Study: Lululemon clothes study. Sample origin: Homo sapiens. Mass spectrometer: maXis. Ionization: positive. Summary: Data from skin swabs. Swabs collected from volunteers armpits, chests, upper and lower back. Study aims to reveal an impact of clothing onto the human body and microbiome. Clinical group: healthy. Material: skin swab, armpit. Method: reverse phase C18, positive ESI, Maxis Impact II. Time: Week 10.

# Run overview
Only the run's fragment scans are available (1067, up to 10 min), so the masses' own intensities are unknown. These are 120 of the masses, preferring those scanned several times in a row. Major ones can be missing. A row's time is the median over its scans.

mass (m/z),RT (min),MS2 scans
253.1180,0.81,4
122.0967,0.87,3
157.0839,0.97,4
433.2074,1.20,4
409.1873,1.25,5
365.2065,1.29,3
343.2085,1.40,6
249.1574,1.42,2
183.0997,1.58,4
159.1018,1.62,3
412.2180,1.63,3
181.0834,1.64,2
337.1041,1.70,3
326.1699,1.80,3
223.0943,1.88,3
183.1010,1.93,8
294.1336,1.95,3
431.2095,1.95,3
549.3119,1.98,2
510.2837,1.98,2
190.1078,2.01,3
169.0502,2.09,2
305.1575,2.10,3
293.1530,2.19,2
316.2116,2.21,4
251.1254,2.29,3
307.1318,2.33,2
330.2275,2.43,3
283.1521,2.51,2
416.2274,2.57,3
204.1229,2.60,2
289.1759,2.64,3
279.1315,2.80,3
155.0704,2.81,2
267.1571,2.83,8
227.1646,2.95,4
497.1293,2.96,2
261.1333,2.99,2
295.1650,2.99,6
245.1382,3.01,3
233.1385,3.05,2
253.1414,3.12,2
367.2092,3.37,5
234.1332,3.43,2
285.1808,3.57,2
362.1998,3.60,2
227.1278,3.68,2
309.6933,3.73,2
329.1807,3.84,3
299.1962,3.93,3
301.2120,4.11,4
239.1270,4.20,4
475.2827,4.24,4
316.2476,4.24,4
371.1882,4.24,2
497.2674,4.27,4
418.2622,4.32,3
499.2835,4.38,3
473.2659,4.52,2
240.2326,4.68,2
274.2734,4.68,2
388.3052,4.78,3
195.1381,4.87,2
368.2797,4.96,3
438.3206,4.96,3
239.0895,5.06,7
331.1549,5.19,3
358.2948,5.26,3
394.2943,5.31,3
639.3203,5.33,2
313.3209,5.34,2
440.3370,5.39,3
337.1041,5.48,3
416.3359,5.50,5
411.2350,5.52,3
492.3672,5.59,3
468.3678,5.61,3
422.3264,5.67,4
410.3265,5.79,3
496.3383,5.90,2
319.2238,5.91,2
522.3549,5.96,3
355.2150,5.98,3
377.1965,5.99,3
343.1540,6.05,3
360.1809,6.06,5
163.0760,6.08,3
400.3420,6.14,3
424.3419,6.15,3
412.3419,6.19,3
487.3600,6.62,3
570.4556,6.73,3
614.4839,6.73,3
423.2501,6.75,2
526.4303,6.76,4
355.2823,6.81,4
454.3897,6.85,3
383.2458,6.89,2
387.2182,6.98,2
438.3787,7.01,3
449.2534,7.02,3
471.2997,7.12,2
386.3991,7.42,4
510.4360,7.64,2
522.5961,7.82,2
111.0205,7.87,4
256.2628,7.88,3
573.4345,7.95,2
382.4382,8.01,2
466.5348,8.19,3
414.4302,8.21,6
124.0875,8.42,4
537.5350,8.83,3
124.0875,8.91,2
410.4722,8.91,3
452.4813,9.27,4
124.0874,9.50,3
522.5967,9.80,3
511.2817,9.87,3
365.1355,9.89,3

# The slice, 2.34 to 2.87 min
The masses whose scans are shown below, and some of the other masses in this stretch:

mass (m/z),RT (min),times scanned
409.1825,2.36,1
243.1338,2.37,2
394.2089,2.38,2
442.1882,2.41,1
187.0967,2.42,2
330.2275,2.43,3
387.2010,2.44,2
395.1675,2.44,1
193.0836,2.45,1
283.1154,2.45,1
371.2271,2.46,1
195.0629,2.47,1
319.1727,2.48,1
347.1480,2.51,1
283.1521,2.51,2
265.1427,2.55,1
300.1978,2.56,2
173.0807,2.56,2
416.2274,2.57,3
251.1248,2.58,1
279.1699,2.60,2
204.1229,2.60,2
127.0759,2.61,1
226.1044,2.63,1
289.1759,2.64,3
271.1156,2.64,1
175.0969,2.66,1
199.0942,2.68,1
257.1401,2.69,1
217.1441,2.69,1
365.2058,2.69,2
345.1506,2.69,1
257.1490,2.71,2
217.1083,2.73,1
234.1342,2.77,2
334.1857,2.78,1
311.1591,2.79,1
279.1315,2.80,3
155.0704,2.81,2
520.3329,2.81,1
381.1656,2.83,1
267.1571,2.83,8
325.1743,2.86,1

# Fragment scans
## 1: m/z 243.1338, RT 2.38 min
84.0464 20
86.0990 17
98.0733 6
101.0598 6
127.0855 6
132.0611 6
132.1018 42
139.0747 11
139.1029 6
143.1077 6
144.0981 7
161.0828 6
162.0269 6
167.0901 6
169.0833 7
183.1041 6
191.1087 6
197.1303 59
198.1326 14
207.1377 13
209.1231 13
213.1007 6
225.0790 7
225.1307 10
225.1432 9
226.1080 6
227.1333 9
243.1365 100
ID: Likely formula C11H18N2O4 ([M+H]+, ion C11H19N2O4+).

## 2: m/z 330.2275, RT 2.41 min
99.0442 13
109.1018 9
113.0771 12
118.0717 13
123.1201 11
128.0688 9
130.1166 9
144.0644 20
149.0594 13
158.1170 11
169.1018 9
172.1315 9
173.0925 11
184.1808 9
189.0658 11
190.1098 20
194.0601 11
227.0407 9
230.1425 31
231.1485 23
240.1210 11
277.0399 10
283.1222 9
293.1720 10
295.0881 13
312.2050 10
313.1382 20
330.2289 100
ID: Best ion formula, uncertain: C17H32NO5+. This scan alone may not settle the call.

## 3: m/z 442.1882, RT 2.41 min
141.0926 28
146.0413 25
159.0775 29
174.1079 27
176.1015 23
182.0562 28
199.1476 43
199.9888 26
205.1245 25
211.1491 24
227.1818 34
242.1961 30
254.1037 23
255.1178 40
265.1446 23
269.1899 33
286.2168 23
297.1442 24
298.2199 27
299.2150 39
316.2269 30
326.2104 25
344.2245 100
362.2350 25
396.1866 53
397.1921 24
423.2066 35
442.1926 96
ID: Precursor loses CH2O2 to 396.1866, SO3 to 362.2350. No confident formula. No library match.

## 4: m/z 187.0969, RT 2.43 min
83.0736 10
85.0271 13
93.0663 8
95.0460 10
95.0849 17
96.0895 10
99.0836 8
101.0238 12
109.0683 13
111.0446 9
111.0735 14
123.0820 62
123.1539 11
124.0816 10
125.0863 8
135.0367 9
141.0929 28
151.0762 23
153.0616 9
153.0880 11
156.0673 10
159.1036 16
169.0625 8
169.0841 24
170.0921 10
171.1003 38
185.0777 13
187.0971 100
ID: Likely formula C9H14O4 ([M+H]+, ion C9H15O4+).

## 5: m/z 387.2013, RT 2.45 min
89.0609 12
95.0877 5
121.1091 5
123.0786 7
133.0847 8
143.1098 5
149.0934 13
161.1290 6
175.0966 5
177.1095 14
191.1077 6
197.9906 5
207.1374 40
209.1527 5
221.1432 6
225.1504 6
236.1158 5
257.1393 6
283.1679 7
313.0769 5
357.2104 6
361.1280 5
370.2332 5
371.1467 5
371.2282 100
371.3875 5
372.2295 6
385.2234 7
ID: Composition C19H31O8+; not identified further. This scan alone may not settle the call. Much of the strong signal is not assigned to this ion.

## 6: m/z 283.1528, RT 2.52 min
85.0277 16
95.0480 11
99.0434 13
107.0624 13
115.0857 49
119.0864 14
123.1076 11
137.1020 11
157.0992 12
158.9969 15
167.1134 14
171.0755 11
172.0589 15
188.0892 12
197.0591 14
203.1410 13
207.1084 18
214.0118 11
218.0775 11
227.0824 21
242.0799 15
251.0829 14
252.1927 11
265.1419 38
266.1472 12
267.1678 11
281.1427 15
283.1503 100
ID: Precursor loses H2O to 265.1419. Low-mass fragments fit 115.0857 C5H11N2O+. No confident formula. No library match.

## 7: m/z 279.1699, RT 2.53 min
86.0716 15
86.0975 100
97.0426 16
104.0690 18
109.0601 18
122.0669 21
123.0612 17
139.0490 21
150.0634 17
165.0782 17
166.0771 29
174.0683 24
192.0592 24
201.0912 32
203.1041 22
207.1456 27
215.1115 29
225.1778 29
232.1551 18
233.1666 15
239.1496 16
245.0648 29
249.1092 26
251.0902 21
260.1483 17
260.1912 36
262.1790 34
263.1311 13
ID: Best ion formula, uncertain: C15H23N2O3+. This scan alone may not settle the call.

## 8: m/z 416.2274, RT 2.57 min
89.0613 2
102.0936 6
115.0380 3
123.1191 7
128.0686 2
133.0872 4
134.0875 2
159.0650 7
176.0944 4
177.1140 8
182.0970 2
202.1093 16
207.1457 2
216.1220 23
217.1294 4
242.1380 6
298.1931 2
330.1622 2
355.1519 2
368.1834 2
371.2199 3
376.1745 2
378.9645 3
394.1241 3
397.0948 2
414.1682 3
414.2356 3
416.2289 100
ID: Likely formula C20H33NO8 ([M+H]+, ion C20H34NO8+). This scan alone may not settle the call.
Possible structures for C20H33NO8 [M+H]+ (probability): COC(=O)CCC(=O)OCCN1C(C)(C)CC(OC(=O)CCC(=O)O)CC1(C)C (in silico): 16%; other: 84%
Peaks: 89.0613 = C4H9O2+; 115.0380 = C5H7O3+; 133.0872 = C6H13O3+; 159.0650 = C7H11O4+; 177.1140 = C8H17O4+; 182.0970 = C13H12N+; 202.1093 = C9H16NO4+; 216.1220 = C10H18NO4+; 242.1380 = C12H20NO4+ (loss of C8H14O4); 416.2289 = precursor

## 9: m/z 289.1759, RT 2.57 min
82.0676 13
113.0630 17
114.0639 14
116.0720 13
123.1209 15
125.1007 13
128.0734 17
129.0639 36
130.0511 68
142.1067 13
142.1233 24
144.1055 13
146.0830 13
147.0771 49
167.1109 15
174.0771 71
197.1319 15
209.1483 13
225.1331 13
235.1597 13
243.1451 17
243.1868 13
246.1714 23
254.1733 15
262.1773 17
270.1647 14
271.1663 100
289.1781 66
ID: Best ion formula, uncertain: C13H25N2O5+.
Possible structures for C13H24N2O5 [M+H]+ (probability): CCCCC(C)(O)CC(=O)NC(CCC(N)=O)C(=O)O: 8%; 5-amino-2-(3-hydroxyoctanoylamino)-5-oxopentanoic acid, CCCCCC(O)CC(=O)NC(CCC(N)=O)C(=O)O (in silico): 5%; 8-[[(4S)-4-amino-4-carboxybutanoyl]amino]octanoic acid, NC(CCC(=O)NCCCCCCCC(=O)O)C(=O)O: 4%; NC(=O)CCC(NC(=O)CCCCCCCO)C(=O)O (in silico): 3%; other: 80%
Peaks: 116.0720 = C5H10NO2+ (loss of C8H15NO3); 130.0511 = C5H8NO3+ (loss of C8H17NO2); 142.1233 = C8H16NO+ (loss of C5H9NO4); 146.0830 = C6H12NO3+ (loss of C7H13NO2); 147.0771 = C5H11N2O3+ (loss of C8H14O2); 174.0771 = C7H12NO4+ (loss of C6H13NO); 209.1483 = C8H21N2O4+ (loss of C5H4O); 246.1714 = C12H24NO4+ (loss of HNCO); 271.1663 = C13H23N2O4+ (loss of H2O); 289.1781 = precursor

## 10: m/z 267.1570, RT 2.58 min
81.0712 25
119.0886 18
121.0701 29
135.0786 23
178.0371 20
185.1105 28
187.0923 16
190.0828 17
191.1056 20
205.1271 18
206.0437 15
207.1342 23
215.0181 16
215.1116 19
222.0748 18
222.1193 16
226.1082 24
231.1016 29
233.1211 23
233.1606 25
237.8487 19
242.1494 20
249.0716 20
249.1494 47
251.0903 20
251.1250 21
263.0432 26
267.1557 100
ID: Precursor loses C2H4O2 to 207.1342. Low-mass fragments fit 81.0712 C6H9+. No confident formula. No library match.

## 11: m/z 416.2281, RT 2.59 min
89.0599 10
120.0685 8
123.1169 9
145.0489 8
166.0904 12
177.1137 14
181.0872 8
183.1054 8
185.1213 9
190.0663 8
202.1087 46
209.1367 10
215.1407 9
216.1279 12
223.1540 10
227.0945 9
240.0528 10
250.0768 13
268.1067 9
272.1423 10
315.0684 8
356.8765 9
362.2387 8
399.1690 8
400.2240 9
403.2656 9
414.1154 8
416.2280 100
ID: Likely formula C20H33NO8 ([M+H]+, ion C20H34NO8+). This scan alone may not settle the call.
Possible structures for C20H33NO8 [M+H]+ (probability): COC(=O)CCC(=O)OCCN1C(C)(C)CC(OC(=O)CCC(=O)O)CC1(C)C (in silico): 16%; other: 84%
Peaks: 89.0599 = C4H9O2+; 123.1169 = C9H15+; 145.0489 = C6H9O4+; 177.1137 = C8H17O4+; 181.0872 = C10H13O3+; 190.0663 = C14H8N+; 202.1087 = C9H16NO4+; 209.1367 = C9H21O5+; 215.1407 = C15H19O+; 223.1540 = C10H23O5+ (loss of C10H11NO3); 416.2280 = precursor

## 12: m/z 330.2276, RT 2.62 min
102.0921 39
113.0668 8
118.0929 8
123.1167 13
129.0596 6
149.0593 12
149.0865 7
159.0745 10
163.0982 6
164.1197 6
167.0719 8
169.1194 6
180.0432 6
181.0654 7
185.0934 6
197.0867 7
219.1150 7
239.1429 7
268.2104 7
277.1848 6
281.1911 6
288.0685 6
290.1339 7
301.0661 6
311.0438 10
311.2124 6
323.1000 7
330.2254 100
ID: Composition C17H32NO5+; not identified further. This scan alone may not settle the call.

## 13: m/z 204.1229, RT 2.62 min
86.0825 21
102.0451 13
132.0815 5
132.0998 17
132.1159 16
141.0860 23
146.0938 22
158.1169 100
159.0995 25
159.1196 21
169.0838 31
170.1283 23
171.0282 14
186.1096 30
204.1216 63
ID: Best ion formula, uncertain: C9H18NO4+.

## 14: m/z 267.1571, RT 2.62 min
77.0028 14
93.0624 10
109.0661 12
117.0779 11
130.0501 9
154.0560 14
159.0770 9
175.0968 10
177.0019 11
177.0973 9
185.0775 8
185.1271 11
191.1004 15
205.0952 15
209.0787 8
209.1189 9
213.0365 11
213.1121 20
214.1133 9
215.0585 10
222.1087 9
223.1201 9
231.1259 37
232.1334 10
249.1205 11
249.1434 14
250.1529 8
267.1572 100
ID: Best ion formula, uncertain: C15H23O4+. This scan alone may not settle the call.

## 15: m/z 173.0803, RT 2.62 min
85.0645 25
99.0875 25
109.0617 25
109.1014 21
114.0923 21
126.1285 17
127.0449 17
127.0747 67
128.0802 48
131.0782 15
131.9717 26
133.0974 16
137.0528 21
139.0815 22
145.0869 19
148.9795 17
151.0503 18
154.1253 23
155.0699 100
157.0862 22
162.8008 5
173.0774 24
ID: Likely formula C8H12O4 ([M+H]+, ion C8H13O4+).

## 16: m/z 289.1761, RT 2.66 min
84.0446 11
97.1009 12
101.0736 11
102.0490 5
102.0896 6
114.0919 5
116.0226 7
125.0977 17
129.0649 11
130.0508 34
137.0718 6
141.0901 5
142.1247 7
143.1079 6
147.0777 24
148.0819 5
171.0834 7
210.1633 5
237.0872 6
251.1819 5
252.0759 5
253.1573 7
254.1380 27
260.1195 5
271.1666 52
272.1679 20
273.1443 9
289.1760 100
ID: Likely formula C13H24N2O5 ([M+H]+, ion C13H25N2O5+). Class: Carboxylic acids and derivatives.
Possible structures for C13H24N2O5 [M+H]+ (probability): 5-amino-2-(3-hydroxyoctanoylamino)-5-oxopentanoic acid, CCCCCC(O)CC(=O)NC(CCC(N)=O)C(=O)O (in silico): 17%; CCCCC(C)(O)CC(=O)NC(CCC(N)=O)C(=O)O: 6%; other: 77%
Peaks: 84.0446 = C4H6NO+; 97.1009 = C7H13+ (loss of C6H12N2O5); 102.0896 = C5H12NO+ (loss of C8H13NO4); 114.0919 = C6H12NO+ (loss of C7H13NO4); 125.0977 = C8H13O+ (loss of C5H12N2O4); 129.0649 = C5H9N2O2+ (loss of C8H16O3); 130.0508 = C5H8NO3+ (loss of C8H17NO2); 137.0718 = C7H9N2O+; 141.0901 = C8H13O2+ (loss of C5H12N2O3); 143.1079 = C8H15O2+ (loss of C5H10N2O3); 147.0777 = C5H11N2O3+ (loss of C8H14O2); 253.1573 = C13H21N2O3+ (loss of 2 H2O); 254.1380 = C13H20NO4+ (loss of H2O + NH3); 271.1666 = C13H23N2O4+ (loss of H2O); 273.1443 = C12H21N2O5+ (loss of CH4); 289.1760 = precursor

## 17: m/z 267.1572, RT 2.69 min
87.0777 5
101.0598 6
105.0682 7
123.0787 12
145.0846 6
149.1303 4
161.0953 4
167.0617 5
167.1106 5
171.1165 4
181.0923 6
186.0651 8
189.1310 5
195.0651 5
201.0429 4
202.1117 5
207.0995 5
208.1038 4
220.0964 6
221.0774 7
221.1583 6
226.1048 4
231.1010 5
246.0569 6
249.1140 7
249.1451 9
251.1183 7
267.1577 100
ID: Best ion formula, uncertain: C15H23O4+. This scan alone may not settle the call.

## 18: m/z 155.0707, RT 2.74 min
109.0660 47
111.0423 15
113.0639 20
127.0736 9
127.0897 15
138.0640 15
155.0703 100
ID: Likely formula C8H10O3 ([M+H]+, ion C8H11O3+).
Possible structures for C8H10O3 [M+H]+ (probability): Nemanifuranone A, CC=CC1=C(C)C(=O)C(O)O1: 14%; 5-acetyl-2,2-dimethylfuran-3-one, CC(=O)C1=CC(=O)C(C)(C)O1: 3%; 2-[(3R,4Z)-4-ethylidene-5-oxooxolan-3-yl]acetaldehyde, CC=C1C(=O)OCC1CC=O: 3%; other: 80%
Peaks: 109.0660 = C7H9O+ (loss of CH2O2); 111.0423 = C6H7O2+ (loss of C2H4O); 127.0736 = C7H11O2+ (loss of CO); 155.0703 = precursor

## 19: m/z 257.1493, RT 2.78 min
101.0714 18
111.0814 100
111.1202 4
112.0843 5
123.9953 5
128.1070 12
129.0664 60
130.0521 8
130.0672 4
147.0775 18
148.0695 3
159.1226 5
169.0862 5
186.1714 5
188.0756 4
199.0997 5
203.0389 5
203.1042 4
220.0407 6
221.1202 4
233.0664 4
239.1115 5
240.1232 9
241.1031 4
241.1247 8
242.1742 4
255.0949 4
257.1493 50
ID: Likely formula C12H20N2O4 ([M+H]+, ion C12H21N2O4+).
Peaks: 101.0714 = C4H9N2O+ (loss of C8H12O3); 111.0814 = C7H11O+ (loss of C5H10N2O3); 128.1070 = C7H14NO+ (loss of C5H7NO3); 129.0664 = C5H9N2O2+ (loss of C7H12O2); 147.0775 = C5H11N2O3+ (loss of C7H10O); 169.0862 = C9H13O3+ (loss of C3H8N2O); 203.1042 = C8H15N2O4+ (loss of C4H6); 240.1232 = C12H18NO4+ (loss of NH3); 257.1493 = precursor

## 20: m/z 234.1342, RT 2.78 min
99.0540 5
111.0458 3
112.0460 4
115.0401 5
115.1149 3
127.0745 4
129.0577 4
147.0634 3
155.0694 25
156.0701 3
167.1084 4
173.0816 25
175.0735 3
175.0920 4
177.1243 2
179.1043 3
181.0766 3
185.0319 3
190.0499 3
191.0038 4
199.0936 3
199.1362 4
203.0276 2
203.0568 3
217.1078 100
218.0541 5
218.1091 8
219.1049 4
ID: Likely Lactone G (AA-DEG), O=C1CCCCC(=O)OCCOCCO1 (C10H16O5, [M+NH4]+).
Possible structures for C10H16O5 [M+NH4]+ (probability): Lactone G (AA-DEG), O=C1CCCCC(=O)OCCOCCO1: 86%; other: 14%
Peaks: 115.0401 = C5H7O3+ (loss of C5H13NO2); 155.0694 = C8H11O3+; 173.0816 = C8H13O4+ (loss of C2H7NO); 217.1078 = C10H17O5+ (loss of NH3)

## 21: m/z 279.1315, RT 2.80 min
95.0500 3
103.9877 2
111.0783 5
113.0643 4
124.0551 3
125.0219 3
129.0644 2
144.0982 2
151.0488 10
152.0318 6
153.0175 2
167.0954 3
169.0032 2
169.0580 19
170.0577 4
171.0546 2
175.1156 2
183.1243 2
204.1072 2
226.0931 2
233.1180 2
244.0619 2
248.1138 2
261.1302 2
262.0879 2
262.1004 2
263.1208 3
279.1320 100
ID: Likely formula C12H20N2O4 ([M+Na]+, ion C12H20N2NaO4+). Class: Carboxylic acids and derivatives. This ion alone may not settle the call.
Peaks: 95.0500 = C6H7O+ (loss of C6H13N2NaO3); 111.0783 = C5H12NaO+ (loss of C7H8N2O3); 152.0318 = C5H7NNaO3+ (loss of C7H13NO); 169.0580 = C5H10N2NaO3+ (loss of C7H10O); 279.1320 = precursor

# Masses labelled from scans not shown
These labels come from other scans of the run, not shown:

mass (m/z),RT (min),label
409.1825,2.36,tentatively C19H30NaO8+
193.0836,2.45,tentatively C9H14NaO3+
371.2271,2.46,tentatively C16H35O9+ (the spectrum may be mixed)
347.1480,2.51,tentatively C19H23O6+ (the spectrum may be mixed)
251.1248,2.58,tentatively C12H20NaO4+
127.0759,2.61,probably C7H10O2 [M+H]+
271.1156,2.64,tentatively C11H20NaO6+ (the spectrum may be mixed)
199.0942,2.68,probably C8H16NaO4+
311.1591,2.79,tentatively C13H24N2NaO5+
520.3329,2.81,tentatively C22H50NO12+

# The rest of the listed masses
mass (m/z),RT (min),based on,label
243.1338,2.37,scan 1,probably C11H18N2O4 [M+H]+
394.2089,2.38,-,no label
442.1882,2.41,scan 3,no label
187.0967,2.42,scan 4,probably C9H14O4 [M+H]+
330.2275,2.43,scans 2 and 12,tentatively C17H32NO5+
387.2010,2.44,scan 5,probably C19H31O8+ (the spectrum may be mixed)
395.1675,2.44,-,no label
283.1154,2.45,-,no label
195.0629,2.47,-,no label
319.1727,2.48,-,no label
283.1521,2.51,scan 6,no label
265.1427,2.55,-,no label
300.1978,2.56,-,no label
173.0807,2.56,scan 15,probably C8H12O4 [M+H]+
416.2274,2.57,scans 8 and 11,probably C20H33NO8 [M+H]+
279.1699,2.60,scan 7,tentatively C15H23N2O3+
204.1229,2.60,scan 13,tentatively C9H18NO4+
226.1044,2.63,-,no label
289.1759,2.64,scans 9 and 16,probably C13H24N2O5 [M+H]+
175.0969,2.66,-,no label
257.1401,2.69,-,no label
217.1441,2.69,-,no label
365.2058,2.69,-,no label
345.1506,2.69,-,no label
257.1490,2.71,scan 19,probably C12H20N2O4 [M+H]+
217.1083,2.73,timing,"probably [M+H]+ of the molecule that gives 234.1342 (likely Lactone G (AA-DEG)), usually a lab contaminant"
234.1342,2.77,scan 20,"likely Lactone G (AA-DEG), C10H16O5 [M+NH4]+, usually a lab contaminant"
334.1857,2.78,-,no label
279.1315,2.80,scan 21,probably C12H20N2O4 [M+Na]+
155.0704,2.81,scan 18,probably C8H10O3 [M+H]+
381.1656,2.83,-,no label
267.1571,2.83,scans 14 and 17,tentatively C15H23O4+
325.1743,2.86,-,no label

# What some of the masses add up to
- At 2.77 min, 2 masses probably come from one molecule, likely Lactone G (AA-DEG) (C10H16O5), usually a lab contaminant: 234.1342 [M+NH4]+ and 217.1083 [M+H]+.